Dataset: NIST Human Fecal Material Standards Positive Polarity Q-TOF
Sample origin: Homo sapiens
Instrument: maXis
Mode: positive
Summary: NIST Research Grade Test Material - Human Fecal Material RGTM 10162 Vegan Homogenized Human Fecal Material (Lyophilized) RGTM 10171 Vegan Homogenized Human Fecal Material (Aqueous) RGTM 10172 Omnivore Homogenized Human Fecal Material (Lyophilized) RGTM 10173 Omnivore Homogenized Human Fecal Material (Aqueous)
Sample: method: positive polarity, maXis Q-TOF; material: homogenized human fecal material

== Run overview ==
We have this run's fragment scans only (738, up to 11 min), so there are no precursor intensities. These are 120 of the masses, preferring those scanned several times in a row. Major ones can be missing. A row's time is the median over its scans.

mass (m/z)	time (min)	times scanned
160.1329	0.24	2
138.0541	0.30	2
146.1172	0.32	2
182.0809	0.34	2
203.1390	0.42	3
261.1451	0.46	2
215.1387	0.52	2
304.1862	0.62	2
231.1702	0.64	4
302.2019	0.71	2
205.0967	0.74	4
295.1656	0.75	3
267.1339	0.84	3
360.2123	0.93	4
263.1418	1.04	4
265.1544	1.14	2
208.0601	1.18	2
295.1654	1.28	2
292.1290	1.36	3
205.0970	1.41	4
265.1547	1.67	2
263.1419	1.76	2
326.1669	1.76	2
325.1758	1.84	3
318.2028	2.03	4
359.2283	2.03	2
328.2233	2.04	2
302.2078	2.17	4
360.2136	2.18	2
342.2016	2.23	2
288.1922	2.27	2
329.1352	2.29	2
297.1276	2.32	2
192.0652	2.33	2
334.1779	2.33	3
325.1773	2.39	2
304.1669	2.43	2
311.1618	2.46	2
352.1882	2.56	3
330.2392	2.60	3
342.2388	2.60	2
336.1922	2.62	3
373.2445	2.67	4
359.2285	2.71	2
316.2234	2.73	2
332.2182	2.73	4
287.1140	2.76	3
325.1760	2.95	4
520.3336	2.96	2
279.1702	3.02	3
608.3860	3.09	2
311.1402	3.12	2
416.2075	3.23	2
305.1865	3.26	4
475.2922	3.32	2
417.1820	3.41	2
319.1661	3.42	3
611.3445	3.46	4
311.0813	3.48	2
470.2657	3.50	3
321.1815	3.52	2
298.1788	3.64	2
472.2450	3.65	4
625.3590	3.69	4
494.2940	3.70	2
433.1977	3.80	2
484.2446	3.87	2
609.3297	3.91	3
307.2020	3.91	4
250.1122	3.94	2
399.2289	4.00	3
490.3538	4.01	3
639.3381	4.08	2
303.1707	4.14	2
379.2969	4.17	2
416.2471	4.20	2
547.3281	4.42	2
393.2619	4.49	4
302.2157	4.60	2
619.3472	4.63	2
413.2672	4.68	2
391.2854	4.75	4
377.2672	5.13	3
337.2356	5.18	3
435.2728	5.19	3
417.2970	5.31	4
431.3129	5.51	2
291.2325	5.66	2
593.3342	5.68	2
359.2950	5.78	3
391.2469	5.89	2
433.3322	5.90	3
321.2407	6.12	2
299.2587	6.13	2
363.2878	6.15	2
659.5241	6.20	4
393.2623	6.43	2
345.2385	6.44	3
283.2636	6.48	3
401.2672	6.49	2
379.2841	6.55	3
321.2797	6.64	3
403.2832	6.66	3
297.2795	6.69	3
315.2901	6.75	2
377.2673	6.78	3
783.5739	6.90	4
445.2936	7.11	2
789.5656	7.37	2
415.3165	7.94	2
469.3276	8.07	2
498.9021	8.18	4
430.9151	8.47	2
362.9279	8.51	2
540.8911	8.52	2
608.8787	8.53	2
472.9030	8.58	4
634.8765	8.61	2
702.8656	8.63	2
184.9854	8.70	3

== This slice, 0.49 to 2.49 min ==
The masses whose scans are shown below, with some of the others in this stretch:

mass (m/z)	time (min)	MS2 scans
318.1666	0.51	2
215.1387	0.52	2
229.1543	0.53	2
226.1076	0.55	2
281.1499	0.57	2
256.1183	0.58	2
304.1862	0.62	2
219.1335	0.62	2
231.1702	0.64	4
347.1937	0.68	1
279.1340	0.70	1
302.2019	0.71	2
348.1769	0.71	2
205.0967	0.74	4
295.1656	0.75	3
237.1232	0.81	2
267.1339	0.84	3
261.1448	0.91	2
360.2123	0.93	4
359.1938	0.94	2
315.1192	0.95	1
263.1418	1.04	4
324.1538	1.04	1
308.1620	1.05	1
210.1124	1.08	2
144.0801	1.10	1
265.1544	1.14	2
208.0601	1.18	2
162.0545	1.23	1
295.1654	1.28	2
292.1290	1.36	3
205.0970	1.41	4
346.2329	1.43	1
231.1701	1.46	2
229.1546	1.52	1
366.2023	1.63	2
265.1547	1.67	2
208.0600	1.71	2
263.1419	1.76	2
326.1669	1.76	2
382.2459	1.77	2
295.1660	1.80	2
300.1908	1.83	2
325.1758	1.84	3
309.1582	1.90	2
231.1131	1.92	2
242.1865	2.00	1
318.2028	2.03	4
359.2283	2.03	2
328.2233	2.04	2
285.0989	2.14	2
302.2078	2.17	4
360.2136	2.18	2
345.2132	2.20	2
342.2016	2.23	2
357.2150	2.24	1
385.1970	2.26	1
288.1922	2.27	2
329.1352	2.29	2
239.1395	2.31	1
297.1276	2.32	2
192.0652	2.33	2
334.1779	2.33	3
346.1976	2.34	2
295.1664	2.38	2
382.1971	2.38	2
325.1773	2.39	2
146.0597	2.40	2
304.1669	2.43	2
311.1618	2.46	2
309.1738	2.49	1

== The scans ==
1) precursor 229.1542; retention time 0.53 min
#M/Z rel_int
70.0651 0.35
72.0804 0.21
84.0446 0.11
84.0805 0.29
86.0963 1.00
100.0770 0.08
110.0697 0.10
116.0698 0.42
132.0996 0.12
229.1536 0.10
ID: Ion C11H21N2O3+, likely [M+H]+ of C11H20N2O3; structure open. Class: Carboxylic acids and derivatives.
Peaks: m/z 70.0651 C4H8N+; m/z 72.0804 C4H10N+; m/z 84.0446 C4H6NO+; m/z 84.0805 C5H10N+; m/z 86.0963 C5H12N+; m/z 116.0698 C5H10NO2+; m/z 229.1536 precursor

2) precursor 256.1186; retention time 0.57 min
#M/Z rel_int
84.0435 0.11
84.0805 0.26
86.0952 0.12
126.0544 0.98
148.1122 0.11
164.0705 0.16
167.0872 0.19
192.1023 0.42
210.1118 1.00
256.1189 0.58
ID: Tentative composition C12H18NO5+.
Peaks: m/z 84.0435 C4H6NO+; m/z 84.0805 C5H10N+; m/z 86.0952 C5H12N+; m/z 126.0544 C6H8NO2+; m/z 148.1122 C10H14N+; m/z 164.0705 C9H10NO2+; m/z 192.1023 C11H14NO2+; m/z 210.1118 C11H16NO3+; m/z 256.1189 precursor

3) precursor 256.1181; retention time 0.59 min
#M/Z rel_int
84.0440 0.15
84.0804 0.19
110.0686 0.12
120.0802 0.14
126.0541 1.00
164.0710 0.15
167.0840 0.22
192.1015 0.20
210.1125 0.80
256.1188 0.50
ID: Tentative composition C12H18NO5+.
Peaks: m/z 84.0440 C4H6NO+; m/z 84.0804 C5H10N+; m/z 126.0541 C6H8NO2+; m/z 164.0710 C9H10NO2+; m/z 192.1015 C11H14NO2+; m/z 210.1125 C11H16NO3+; m/z 256.1188 precursor

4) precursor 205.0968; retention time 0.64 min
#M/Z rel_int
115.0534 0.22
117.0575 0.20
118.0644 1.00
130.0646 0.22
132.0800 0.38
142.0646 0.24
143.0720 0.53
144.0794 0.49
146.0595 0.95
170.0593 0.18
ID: [M+H]+ of Tryptophan (C11H12N2O2); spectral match. NC(Cc1c[nH]c2ccccc12)C(=O)O.
Peaks: m/z 115.0534 C9H7+; m/z 117.0575 C8H7N+•; m/z 118.0644 C8H8N+ (*c1c[nH]c2ccccc12); m/z 130.0646 C9H8N+ indolylmethyl (quinolinium); m/z 132.0800 C9H10N+ (*Cc1c[nH]c2ccccc12); m/z 142.0646 C10H8N+; m/z 143.0720 C10H9N+•; m/z 144.0794 C10H10N+; m/z 146.0595 C9H8NO+; m/z 170.0593 C11H8NO+

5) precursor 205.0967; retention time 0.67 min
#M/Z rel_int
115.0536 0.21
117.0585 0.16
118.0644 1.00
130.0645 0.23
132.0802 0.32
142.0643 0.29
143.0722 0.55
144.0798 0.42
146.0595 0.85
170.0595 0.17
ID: Putatively Tryptophan (C11H12N2O2, [M+H]+): NC(Cc1c[nH]c2ccccc12)C(=O)O.
Peaks: m/z 115.0536 C9H7+; m/z 118.0644 C8H8N+ (*c1c[nH]c2ccccc12); m/z 130.0645 C9H8N+ indolylmethyl (quinolinium); m/z 132.0802 C9H10N+ (*Cc1c[nH]c2ccccc12); m/z 142.0643 C10H8N+; m/z 143.0722 C10H9N+•; m/z 144.0798 C10H10N+; m/z 146.0595 C9H8NO+; m/z 170.0595 C11H8NO+

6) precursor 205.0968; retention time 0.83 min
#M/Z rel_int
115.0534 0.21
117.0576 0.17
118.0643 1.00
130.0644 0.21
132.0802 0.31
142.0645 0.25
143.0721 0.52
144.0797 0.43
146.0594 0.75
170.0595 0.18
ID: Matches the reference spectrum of Tryptophan. Formula C11H12N2O2, ion [M+H]+, structure NC(Cc1c[nH]c2ccccc12)C(=O)O.
Peaks: m/z 115.0534 C9H7+; m/z 117.0576 C8H7N+•; m/z 118.0643 C8H8N+ (*c1c[nH]c2ccccc12); m/z 130.0644 C9H8N+ indolylmethyl (quinolinium); m/z 132.0802 C9H10N+ (*Cc1c[nH]c2ccccc12); m/z 142.0645 C10H8N+; m/z 143.0721 C10H9N+•; m/z 144.0797 C10H10N+; m/z 146.0594 C9H8NO+; m/z 170.0595 C11H8NO+

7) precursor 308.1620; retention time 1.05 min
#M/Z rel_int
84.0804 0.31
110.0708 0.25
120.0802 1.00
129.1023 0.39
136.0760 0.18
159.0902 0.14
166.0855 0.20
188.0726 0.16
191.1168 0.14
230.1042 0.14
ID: Small ions: 136.0760 C8H10NO+, 129.1023 C6H13N2O+, 84.0804 C5H10N+. Often a marker: 136.0760 (tyrosine immonium), 84.0804 (lysine or pipecolate immonium); isomers are possible. Ranked ion formulas (unconfirmed): C15H22N3O4+ 0.24.

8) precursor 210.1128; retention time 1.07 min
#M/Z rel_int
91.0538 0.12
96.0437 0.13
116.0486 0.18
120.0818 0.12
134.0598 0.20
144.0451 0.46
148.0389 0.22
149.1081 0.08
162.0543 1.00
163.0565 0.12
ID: Ion formula C11H16NO3+; adduct and structure open.
Peaks: m/z 91.0538 C7H7+; m/z 96.0437 C5H6NO+; m/z 116.0486 C8H6N+; m/z 134.0598 C8H8NO+; m/z 148.0389 C8H6NO2+; m/z 162.0543 C9H8NO2+

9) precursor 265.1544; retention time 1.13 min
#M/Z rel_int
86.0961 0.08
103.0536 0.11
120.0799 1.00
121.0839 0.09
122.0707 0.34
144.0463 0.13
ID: Ion C14H21N2O3+, likely [M+H]+ of C14H20N2O3; structure open.
Structure candidates for C14H20N2O3 [M+H]+, most likely first: Phenylalanylvaline, CC(C)C(NC(=O)C(N)Cc1ccccc1)C(=O)O: 0.12; Valylphenylalanine, CC(C)C(N)C(=O)NC(Cc1ccccc1)C(=O)O: 0.04; none of these: 0.84
Peaks: m/z 86.0961 C5H12N+; m/z 103.0536 C8H7+

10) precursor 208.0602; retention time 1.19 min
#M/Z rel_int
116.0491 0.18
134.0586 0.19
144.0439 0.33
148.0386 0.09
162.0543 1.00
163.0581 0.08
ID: Ion C10H10NO4+, likely [M+H]+ of C10H9NO4; structure open.
Structure candidates for C10H9NO4 [M+H]+, most likely first: 2-(7-hydroxy-2-oxo-1,3-dihydroindol-3-yl)acetic acid, O=C(O)CC1C(=O)Nc2c(O)cccc21: 0.14; 2-(6-hydroxy-2-oxo-1,3-dihydroindol-3-yl)acetic acid, O=C(O)CC1C(=O)Nc2cc(O)ccc21: 0.05; 2-(5-hydroxy-2-oxo-1,3-dihydroindol-3-yl)acetic acid, O=C(O)CC1C(=O)Nc2ccc(O)cc21 (in silico): 0.03; none of these: 0.78
Peaks: m/z 116.0491 C8H6N+; m/z 134.0586 C8H8NO+; m/z 144.0439 C9H6NO+; m/z 148.0386 C8H6NO2+; m/z 162.0543 C9H8NO2+

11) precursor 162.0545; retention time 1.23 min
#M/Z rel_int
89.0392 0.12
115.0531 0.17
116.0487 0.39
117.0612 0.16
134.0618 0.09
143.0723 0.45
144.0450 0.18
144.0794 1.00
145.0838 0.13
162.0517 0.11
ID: Ion formula C9H8NO2+; adduct and structure open. Possibly formed in the source. Much of the strong signal is not assigned to this ion.

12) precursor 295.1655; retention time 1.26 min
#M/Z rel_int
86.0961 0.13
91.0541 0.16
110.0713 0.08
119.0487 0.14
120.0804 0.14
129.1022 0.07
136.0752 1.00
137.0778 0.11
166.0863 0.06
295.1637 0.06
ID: [M+H]+ of C15H22N2O4. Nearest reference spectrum H-Tyr-Leu-OH, CC(C)CC(NC(=O)C(N)Cc1ccc(O)cc1)C(=O)O; the fit is partial, so an isomer is as likely. Alternative with the same formula: H-Tyr-Ile-OH (CCC(C)C(NC(=O)C(N)Cc1ccc(O)cc1)C(=O)O).
Peaks: m/z 86.0961 C5H12N+; m/z 91.0541 C7H7+; m/z 119.0487 C8H7O+; m/z 129.1022 C6H13N2O+; m/z 136.0752 C8H10NO+; m/z 166.0863 C9H12NO2+; m/z 295.1637 precursor

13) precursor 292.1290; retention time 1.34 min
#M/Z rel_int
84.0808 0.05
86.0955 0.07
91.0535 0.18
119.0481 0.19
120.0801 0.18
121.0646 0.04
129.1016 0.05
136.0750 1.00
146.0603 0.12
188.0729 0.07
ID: Ion formula C14H18N3O4+; adduct and structure open. Class: Carboxylic acids and derivatives.
Peaks: m/z 84.0808 C5H10N+; m/z 86.0955 C5H12N+; m/z 91.0535 C7H7+; m/z 119.0481 C8H7O+; m/z 121.0646 C8H9O+; m/z 129.1016 C6H13N2O+; m/z 136.0750 C8H10NO+; m/z 146.0603 C9H8NO+

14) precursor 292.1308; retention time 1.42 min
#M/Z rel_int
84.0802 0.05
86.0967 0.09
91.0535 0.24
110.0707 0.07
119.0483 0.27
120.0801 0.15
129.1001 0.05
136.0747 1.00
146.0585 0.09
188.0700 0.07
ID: Ion formula C14H18N3O4+; adduct and structure open. Class: Carboxylic acids and derivatives.
Peaks: m/z 84.0802 C5H10N+; m/z 86.0967 C5H12N+; m/z 91.0535 C7H7+; m/z 110.0707 C5H8N3+; m/z 119.0483 C8H7O+; m/z 136.0747 C8H10NO+; m/z 146.0585 C9H8NO+; m/z 188.0700 C11H10NO2+

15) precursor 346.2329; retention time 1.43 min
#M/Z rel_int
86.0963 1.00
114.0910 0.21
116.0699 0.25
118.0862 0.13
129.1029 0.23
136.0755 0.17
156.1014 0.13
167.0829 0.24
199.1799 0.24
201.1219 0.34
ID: Small ions: 136.0755 C8H10NO+, 129.1029 C6H13N2O+, 118.0862 C5H12NO2+, 116.0699 C5H10NO2+, 86.0963 C5H12N+. Often a marker: 136.0755 (tyrosine immonium), 86.0963 (leucine or isoleucine immonium); isomers are possible.

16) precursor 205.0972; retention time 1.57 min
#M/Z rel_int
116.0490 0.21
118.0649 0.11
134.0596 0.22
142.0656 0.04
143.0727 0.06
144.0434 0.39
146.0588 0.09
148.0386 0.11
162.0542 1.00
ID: Ion formula C11H13N2O2+; adduct and structure open.
Peaks: m/z 116.0490 C8H6N+; m/z 118.0649 C8H8N+; m/z 134.0596 C8H8NO+; m/z 142.0656 C10H8N+; m/z 144.0434 C9H6NO+; m/z 146.0588 C9H8NO+; m/z 148.0386 C8H6NO2+; m/z 162.0542 C9H8NO2+

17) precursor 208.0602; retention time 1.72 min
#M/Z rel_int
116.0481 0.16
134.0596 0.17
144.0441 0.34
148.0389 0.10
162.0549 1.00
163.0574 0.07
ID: Ion C10H10NO4+, likely [M+H]+ of C10H9NO4; structure open.
Structure candidates for C10H9NO4 [M+H]+, most likely first: 2-(7-hydroxy-2-oxo-1,3-dihydroindol-3-yl)acetic acid, O=C(O)CC1C(=O)Nc2c(O)cccc21: 0.14; 2-(6-hydroxy-2-oxo-1,3-dihydroindol-3-yl)acetic acid, O=C(O)CC1C(=O)Nc2cc(O)ccc21: 0.05; 2-(5-hydroxy-2-oxo-1,3-dihydroindol-3-yl)acetic acid, O=C(O)CC1C(=O)Nc2ccc(O)cc21 (in silico): 0.03; none of these: 0.78
Peaks: m/z 116.0481 C8H6N+; m/z 134.0596 C8H8NO+; m/z 144.0441 C9H6NO+; m/z 148.0389 C8H6NO2+; m/z 162.0549 C9H8NO2+

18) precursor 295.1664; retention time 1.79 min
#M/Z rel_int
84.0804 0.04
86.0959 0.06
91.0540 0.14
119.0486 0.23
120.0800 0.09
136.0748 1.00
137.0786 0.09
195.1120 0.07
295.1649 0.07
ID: [M+H]+ of C15H22N2O4: H-Tyr-Leu-OH, CC(C)CC(NC(=O)C(N)Cc1ccc(O)cc1)C(=O)O, or an isomer much like it.
Structure candidates for C15H22N2O4 [M+H]+, most likely first: H-Tyr-Leu-OH, CC(C)CC(NC(=O)C(N)Cc1ccc(O)cc1)C(=O)O: 0.19; H-Tyr-Ile-OH, CCC(C)C(NC(=O)C(N)Cc1ccc(O)cc1)C(=O)O: 0.09; none of these: 0.72
Peaks: m/z 84.0804 C5H10N+; m/z 86.0959 C5H12N+; m/z 91.0540 C7H7+; m/z 119.0486 C8H7O+; m/z 136.0748 C8H10NO+; m/z 195.1120 C10H15N2O2+; m/z 295.1649 precursor

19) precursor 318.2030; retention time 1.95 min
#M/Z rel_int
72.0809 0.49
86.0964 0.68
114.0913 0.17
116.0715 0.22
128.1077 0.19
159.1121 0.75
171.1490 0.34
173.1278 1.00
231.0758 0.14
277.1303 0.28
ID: Ion C14H28N3O5+, likely [M+H]+ of C14H27N3O5; structure open.
Structure candidates for C14H27N3O5 [M+H]+, most likely first: Ser-Val-Leu, CC(C)CC(NC(=O)C(NC(=O)C(N)CO)C(C)C)C(=O)O: 0.08; Ser-Val-Ile, CCC(C)C(NC(=O)C(NC(=O)C(N)CO)C(C)C)C(=O)O: 0.05; Ser-Leu-Val, CC(C)CC(NC(=O)C(N)CO)C(=O)NC(C(=O)O)C(C)C: 0.03; none of these: 0.84
Peaks: m/z 72.0809 C4H10N+; m/z 86.0964 C5H12N+; m/z 114.0913 C6H12NO+; m/z 159.1121 C7H15N2O2+; m/z 171.1490 C9H19N2O+; m/z 173.1278 C8H17N2O2+

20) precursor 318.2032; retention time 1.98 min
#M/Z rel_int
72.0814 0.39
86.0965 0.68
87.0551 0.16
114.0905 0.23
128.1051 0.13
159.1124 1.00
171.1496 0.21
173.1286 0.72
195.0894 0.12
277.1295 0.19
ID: Ion C14H28N3O5+, likely [M+H]+ of C14H27N3O5; structure open.
Structure candidates for C14H27N3O5 [M+H]+, most likely first: Ser-Val-Leu, CC(C)CC(NC(=O)C(NC(=O)C(N)CO)C(C)C)C(=O)O: 0.08; Ser-Val-Ile, CCC(C)C(NC(=O)C(NC(=O)C(N)CO)C(C)C)C(=O)O: 0.05; Ser-Leu-Val, CC(C)CC(NC(=O)C(N)CO)C(=O)NC(C(=O)O)C(C)C: 0.03; none of these: 0.84
Peaks: m/z 72.0814 C4H10N+; m/z 86.0965 C5H12N+; m/z 87.0551 C3H7N2O+; m/z 114.0905 C6H12NO+; m/z 159.1124 C7H15N2O2+; m/z 171.1496 C9H19N2O+; m/z 173.1286 C8H17N2O2+

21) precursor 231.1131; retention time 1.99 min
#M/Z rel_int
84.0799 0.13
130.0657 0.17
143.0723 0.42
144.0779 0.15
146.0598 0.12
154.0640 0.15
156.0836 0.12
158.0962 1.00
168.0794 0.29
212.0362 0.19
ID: Formula C13H14N2O2, ion [M+H]+. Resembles Tetrahydroharman-3-carboxylic acid (CC1NC(C(=O)O)Cc2c1[nH]c1ccccc21) but not peak for peak; possibly an isomer.
Peaks: m/z 130.0657 C9H8N+; m/z 143.0723 C10H9N+•; m/z 146.0598 C9H8NO+; m/z 154.0640 C11H8N+; m/z 158.0962 C11H12N+; m/z 168.0794 C12H10N+

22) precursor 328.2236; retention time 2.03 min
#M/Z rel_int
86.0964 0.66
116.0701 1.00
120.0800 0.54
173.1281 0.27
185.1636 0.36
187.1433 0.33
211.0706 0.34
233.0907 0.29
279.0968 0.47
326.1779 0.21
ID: Ion C16H30N3O4+, likely [M+H]+ of C16H29N3O4; structure open.
Peaks: m/z 86.0964 C5H12N+; m/z 116.0701 C5H10NO2+; m/z 173.1281 C8H17N2O2+; m/z 185.1636 C10H21N2O+; m/z 187.1433 C9H19N2O2+

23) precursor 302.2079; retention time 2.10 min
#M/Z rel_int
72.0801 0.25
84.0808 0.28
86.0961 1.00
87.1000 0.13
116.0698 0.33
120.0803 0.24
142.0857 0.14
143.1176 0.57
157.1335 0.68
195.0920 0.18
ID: Ion C14H28N3O4+, likely [M+H]+ of C14H27N3O4; structure open.
Structure candidates for C14H27N3O4 [M+H]+, most likely first: Ala-Leu-Val, CC(C)CC(NC(=O)C(C)N)C(=O)NC(C(=O)O)C(C)C: 0.12; Ala-Ile-Val, CCC(C)C(NC(=O)C(C)N)C(=O)NC(C(=O)O)C(C)C: 0.11; Leu-Ala-Val, CC(C)CC(N)C(=O)NC(C)C(=O)NC(C(=O)O)C(C)C: 0.03; none of these: 0.74
Peaks: m/z 72.0801 C4H10N+; m/z 84.0808 C5H10N+; m/z 86.0961 C5H12N+; m/z 116.0698 C5H10NO2+; m/z 142.0857 C7H12NO2+; m/z 143.1176 C7H15N2O+; m/z 157.1335 C8H17N2O+

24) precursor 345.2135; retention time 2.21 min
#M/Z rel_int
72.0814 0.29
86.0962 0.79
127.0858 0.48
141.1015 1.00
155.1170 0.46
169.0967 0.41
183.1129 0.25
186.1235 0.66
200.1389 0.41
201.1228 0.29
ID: Ion C15H29N4O5+, likely [M+H]+ of C15H28N4O5; structure open.
Structure candidates for C15H28N4O5 [M+H]+, most likely first: Asn-Val-Leu, CC(C)CC(NC(=O)C(NC(=O)C(N)CC(N)=O)C(C)C)C(=O)O: 0.19; Asn-Val-Ile, CCC(C)C(NC(=O)C(NC(=O)C(N)CC(N)=O)C(C)C)C(=O)O: 0.05; none of these: 0.76
Peaks: m/z 72.0814 C4H10N+; m/z 86.0962 C5H12N+; m/z 127.0858 C6H11N2O+; m/z 141.1015 C7H13N2O+; m/z 155.1170 C8H15N2O+; m/z 169.0967 C8H13N2O2+; m/z 183.1129 C9H15N2O2+; m/z 186.1235 C8H16N3O2+; m/z 200.1389 C9H18N3O2+; m/z 201.1228 C9H17N2O3+

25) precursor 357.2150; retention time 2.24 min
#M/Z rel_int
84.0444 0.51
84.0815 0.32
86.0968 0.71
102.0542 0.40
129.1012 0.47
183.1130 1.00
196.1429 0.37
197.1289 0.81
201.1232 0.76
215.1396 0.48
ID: Small ions: 102.0542 C4H8NO2+, 86.0968 C5H12N+, 84.0815 C5H10N+, 84.0444 C4H6NO+. Often a marker: 86.0968 (leucine or isoleucine immonium), 84.0815 (lysine or pipecolate immonium), 84.0444 (glutamate or glutamine fragment); isomers are possible.

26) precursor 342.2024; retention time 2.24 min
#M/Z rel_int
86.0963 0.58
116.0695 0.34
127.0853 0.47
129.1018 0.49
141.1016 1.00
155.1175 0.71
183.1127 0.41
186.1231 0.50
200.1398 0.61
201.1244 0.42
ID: Ion formula C16H28N3O5+; adduct and structure open. This ion alone may not settle the call.
Peaks: m/z 86.0963 C5H12N+; m/z 116.0695 C5H10NO2+; m/z 127.0853 C6H11N2O+; m/z 129.1018 C6H13N2O+; m/z 141.1016 C7H13N2O+; m/z 155.1175 C8H15N2O+; m/z 183.1127 C9H15N2O2+; m/z 186.1231 C8H16N3O2+

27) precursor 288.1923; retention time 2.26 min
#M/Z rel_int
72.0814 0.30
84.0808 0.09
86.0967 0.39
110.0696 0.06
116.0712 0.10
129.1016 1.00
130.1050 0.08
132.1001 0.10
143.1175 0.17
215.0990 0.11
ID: Ion C13H26N3O4+, likely [M+H]+ of C13H25N3O4; structure open.
Structure candidates for C13H25N3O4 [M+H]+, most likely first: Gly-Ile-Val, CCC(C)C(NC(=O)CN)C(=O)NC(C(=O)O)C(C)C: 0.07; Gly-Val-Ile, CCC(C)C(NC(=O)C(NC(=O)CN)C(C)C)C(=O)O: 0.06; none of these: 0.87
Peaks: m/z 72.0814 C4H10N+; m/z 84.0808 C5H10N+; m/z 86.0967 C5H12N+; m/z 116.0712 C5H10NO2+; m/z 129.1016 C6H13N2O+; m/z 143.1175 C7H15N2O+

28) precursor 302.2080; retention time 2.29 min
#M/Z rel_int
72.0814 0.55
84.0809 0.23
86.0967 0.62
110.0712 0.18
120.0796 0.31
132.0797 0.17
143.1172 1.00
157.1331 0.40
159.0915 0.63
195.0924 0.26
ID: Ion C14H28N3O4+, likely [M+H]+ of C14H27N3O4; structure open.
Structure candidates for C14H27N3O4 [M+H]+, most likely first: Ala-Val-Leu, CC(C)CC(NC(=O)C(NC(=O)C(C)N)C(C)C)C(=O)O: 0.18; Ala-Val-Ile, CCC(C)C(NC(=O)C(NC(=O)C(C)N)C(C)C)C(=O)O: 0.11; none of these: 0.71
Peaks: m/z 72.0814 C4H10N+; m/z 84.0809 C5H10N+; m/z 86.0967 C5H12N+; m/z 110.0712 C5H8N3+; m/z 132.0797 C9H10N+; m/z 143.1172 C7H15N2O+; m/z 157.1331 C8H17N2O+; m/z 159.0915 C10H11N2+

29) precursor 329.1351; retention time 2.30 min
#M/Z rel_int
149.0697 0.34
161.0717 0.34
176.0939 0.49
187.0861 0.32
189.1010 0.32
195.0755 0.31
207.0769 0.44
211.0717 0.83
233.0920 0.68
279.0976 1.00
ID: Ion C14H21N2O7+, likely [M+H]+ of C14H20N2O7; structure open.
Structure candidates for C14H20N2O7 [M+H]+, most likely first: CC=C(NC1=C(OC)C(=NCC(=O)O)CC(O)(CO)C1)C(=O)O: 0.21; COC1=C(NC(C(=O)O)C(C)O)C=C(CO)CC1=NCC(=O)O (in silico): 0.07; none of these: 0.72
Peaks: m/z 149.0697 C8H9N2O+; m/z 176.0939 C10H12N2O+•; m/z 187.0861 C11H11N2O+; m/z 189.1010 C11H13N2O+; m/z 195.0755 C9H11N2O3+; m/z 207.0769 C10H11N2O3+; m/z 211.0717 C9H11N2O4+; m/z 233.0920 C12H13N2O3+; m/z 279.0976 C13H15N2O5+

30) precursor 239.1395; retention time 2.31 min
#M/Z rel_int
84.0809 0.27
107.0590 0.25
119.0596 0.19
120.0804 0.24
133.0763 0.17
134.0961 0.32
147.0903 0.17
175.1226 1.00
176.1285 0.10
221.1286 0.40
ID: Ion C12H19N2O3+, likely [M+H]+ of C12H18N2O3; structure open.
Peaks: m/z 84.0809 C5H10N+; m/z 107.0590 C6H7N2+; m/z 119.0596 C7H7N2+; m/z 133.0763 C8H9N2+; m/z 134.0961 C9H12N+; m/z 147.0903 C9H11N2+; m/z 175.1226 C11H15N2+; m/z 221.1286 C12H17N2O2+

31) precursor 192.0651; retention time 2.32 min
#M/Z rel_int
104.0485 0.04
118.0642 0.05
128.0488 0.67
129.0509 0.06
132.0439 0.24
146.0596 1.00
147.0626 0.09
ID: [M+H]+, C10H9NO3, O=C(O)CC1C(O)=Nc2ccccc21, (2-oxo-2,3-dihydro-1H-indol-3-yl)acetic acid [level 2] The spectrum does not separate it from 2-oxo-1,2,3,4-tetrahydroquinoline-4-carboxylic acid (O=C1CC(C(=O)O)c2ccccc2N1).
Peaks: m/z 104.0485 C7H6N+; m/z 118.0642 C8H8N+; m/z 128.0488 C9H6N+; m/z 132.0439 C8H6NO+; m/z 146.0596 C9H8NO+

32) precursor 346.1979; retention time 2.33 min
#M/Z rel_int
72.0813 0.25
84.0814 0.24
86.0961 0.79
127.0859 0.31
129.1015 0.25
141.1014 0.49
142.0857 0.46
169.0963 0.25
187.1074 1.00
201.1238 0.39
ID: Ion C15H28N3O6+, likely [M+H]+ of C15H27N3O6; structure open.
Peaks: m/z 72.0813 C4H10N+; m/z 84.0814 C5H10N+; m/z 86.0961 C5H12N+; m/z 127.0859 C6H11N2O+; m/z 129.1015 C6H13N2O+; m/z 141.1014 C7H13N2O+; m/z 142.0857 C7H12NO2+; m/z 169.0963 C8H13N2O2+; m/z 187.1074 C8H15N2O3+; m/z 201.1238 C9H17N2O3+

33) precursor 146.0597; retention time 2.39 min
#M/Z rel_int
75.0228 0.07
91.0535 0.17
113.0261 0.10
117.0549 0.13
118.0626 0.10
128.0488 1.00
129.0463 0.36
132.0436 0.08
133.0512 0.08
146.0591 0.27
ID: Ion formula C9H8NO+; adduct and structure open. Class: Isoquinolines and derivatives.
Peaks: m/z 91.0535 C7H7+; m/z 128.0488 C9H6N+; m/z 132.0436 C8H6NO+; m/z 146.0591 precursor

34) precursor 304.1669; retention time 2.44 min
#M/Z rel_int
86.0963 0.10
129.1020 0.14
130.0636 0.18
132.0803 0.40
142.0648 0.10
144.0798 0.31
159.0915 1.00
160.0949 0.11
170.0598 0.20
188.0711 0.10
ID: [M+H]+ of C16H21N3O3; probably tryptophylvaline, CC(C)C(NC(=O)C(N)Cc1c[nH]c2ccccc12)C(=O)O or a near isomer.
Peaks: m/z 86.0963 C5H12N+; m/z 129.1020 C6H13N2O+; m/z 132.0803 C9H10N+; m/z 142.0648 C10H8N+; m/z 144.0798 C10H10N+; m/z 159.0915 C10H11N2+; m/z 170.0598 C11H8NO+; m/z 188.0711 C11H10NO2+

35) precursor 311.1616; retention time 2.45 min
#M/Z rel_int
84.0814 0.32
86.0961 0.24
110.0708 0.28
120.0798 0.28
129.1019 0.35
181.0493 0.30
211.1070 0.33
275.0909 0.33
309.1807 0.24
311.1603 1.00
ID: Tentative composition C15H23N2O5+. The call may need more than this one scan.
Peaks: m/z 84.0814 C5H10N+; m/z 86.0961 C5H12N+; m/z 129.1019 C6H13N2O+; m/z 181.0493 C9H9O4+; m/z 211.1070 C10H15N2O3+; m/z 311.1603 precursor

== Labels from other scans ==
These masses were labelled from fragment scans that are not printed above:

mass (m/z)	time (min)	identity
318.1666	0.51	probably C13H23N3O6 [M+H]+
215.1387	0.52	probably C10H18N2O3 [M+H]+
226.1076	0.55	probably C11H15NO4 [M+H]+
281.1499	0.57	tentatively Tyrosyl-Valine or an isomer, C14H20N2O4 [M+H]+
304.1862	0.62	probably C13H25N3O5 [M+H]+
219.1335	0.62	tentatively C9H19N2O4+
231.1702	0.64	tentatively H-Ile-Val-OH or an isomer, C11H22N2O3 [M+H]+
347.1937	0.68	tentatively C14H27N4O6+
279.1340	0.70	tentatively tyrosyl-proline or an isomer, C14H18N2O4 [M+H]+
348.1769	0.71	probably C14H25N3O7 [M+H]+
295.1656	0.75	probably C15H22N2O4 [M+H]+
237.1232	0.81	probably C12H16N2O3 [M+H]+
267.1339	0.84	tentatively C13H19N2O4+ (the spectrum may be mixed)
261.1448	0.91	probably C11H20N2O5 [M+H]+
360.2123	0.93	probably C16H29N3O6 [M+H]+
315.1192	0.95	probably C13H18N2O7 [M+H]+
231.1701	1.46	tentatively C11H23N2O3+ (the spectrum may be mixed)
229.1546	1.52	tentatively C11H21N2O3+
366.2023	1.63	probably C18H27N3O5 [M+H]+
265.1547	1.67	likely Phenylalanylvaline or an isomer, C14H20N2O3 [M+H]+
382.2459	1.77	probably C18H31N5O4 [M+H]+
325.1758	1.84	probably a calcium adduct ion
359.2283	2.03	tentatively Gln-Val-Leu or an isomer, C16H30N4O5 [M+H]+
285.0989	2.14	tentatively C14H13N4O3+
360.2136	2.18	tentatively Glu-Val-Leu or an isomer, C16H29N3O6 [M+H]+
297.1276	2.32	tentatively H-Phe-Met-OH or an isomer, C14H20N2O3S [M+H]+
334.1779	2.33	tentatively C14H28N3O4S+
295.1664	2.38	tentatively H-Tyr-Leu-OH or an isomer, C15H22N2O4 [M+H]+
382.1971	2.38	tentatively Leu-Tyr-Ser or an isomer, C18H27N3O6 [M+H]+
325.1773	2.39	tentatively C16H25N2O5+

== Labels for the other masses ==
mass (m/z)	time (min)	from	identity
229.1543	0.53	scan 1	probably C11H20N2O3 [M+H]+
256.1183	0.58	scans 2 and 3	tentatively C12H18NO5+
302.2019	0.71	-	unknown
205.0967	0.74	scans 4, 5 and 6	putatively Tryptophan, C11H12N2O2 [M+H]+
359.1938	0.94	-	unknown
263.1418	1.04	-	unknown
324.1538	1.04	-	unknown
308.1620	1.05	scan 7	unknown
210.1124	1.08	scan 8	C11H16NO3+
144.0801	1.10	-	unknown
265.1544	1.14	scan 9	probably C14H20N2O3 [M+H]+
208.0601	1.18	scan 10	probably C10H9NO4 [M+H]+
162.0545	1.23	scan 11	probably C9H8NO2+ (the spectrum may be mixed)
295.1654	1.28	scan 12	tentatively H-Tyr-Leu-OH or an isomer, C15H22N2O4 [M+H]+
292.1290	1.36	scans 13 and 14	C14H18N3O4+
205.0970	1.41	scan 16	C11H13N2O2+
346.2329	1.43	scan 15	unknown
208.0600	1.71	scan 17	probably C10H9NO4 [M+H]+
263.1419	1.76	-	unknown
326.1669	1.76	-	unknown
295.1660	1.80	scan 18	H-Tyr-Leu-OH or an isomer, C15H22N2O4 [M+H]+
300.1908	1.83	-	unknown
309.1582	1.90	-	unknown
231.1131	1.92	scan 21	tentatively Tetrahydroharman-3-carboxylic acid or an isomer, C13H14N2O2 [M+H]+
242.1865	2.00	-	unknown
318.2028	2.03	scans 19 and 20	probably C14H27N3O5 [M+H]+
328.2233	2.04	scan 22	probably C16H29N3O4 [M+H]+
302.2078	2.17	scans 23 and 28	probably C14H27N3O4 [M+H]+
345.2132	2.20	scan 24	probably C15H28N4O5 [M+H]+
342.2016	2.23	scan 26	probably C16H28N3O5+
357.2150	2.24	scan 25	unknown
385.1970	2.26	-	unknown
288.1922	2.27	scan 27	probably C13H25N3O4 [M+H]+
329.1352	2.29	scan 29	probably C14H20N2O7 [M+H]+
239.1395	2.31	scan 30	probably C12H18N2O3 [M+H]+
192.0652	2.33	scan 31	putatively (2-oxo-2,3-dihydro-1H-indol-3-yl)acetic acid or an isomer, C10H9NO3 [M+H]+
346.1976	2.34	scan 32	probably C15H27N3O6 [M+H]+
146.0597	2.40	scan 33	C9H8NO+
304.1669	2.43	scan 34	likely tryptophylvaline or an isomer, C16H21N3O3 [M+H]+
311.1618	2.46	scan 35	tentatively C15H23N2O5+
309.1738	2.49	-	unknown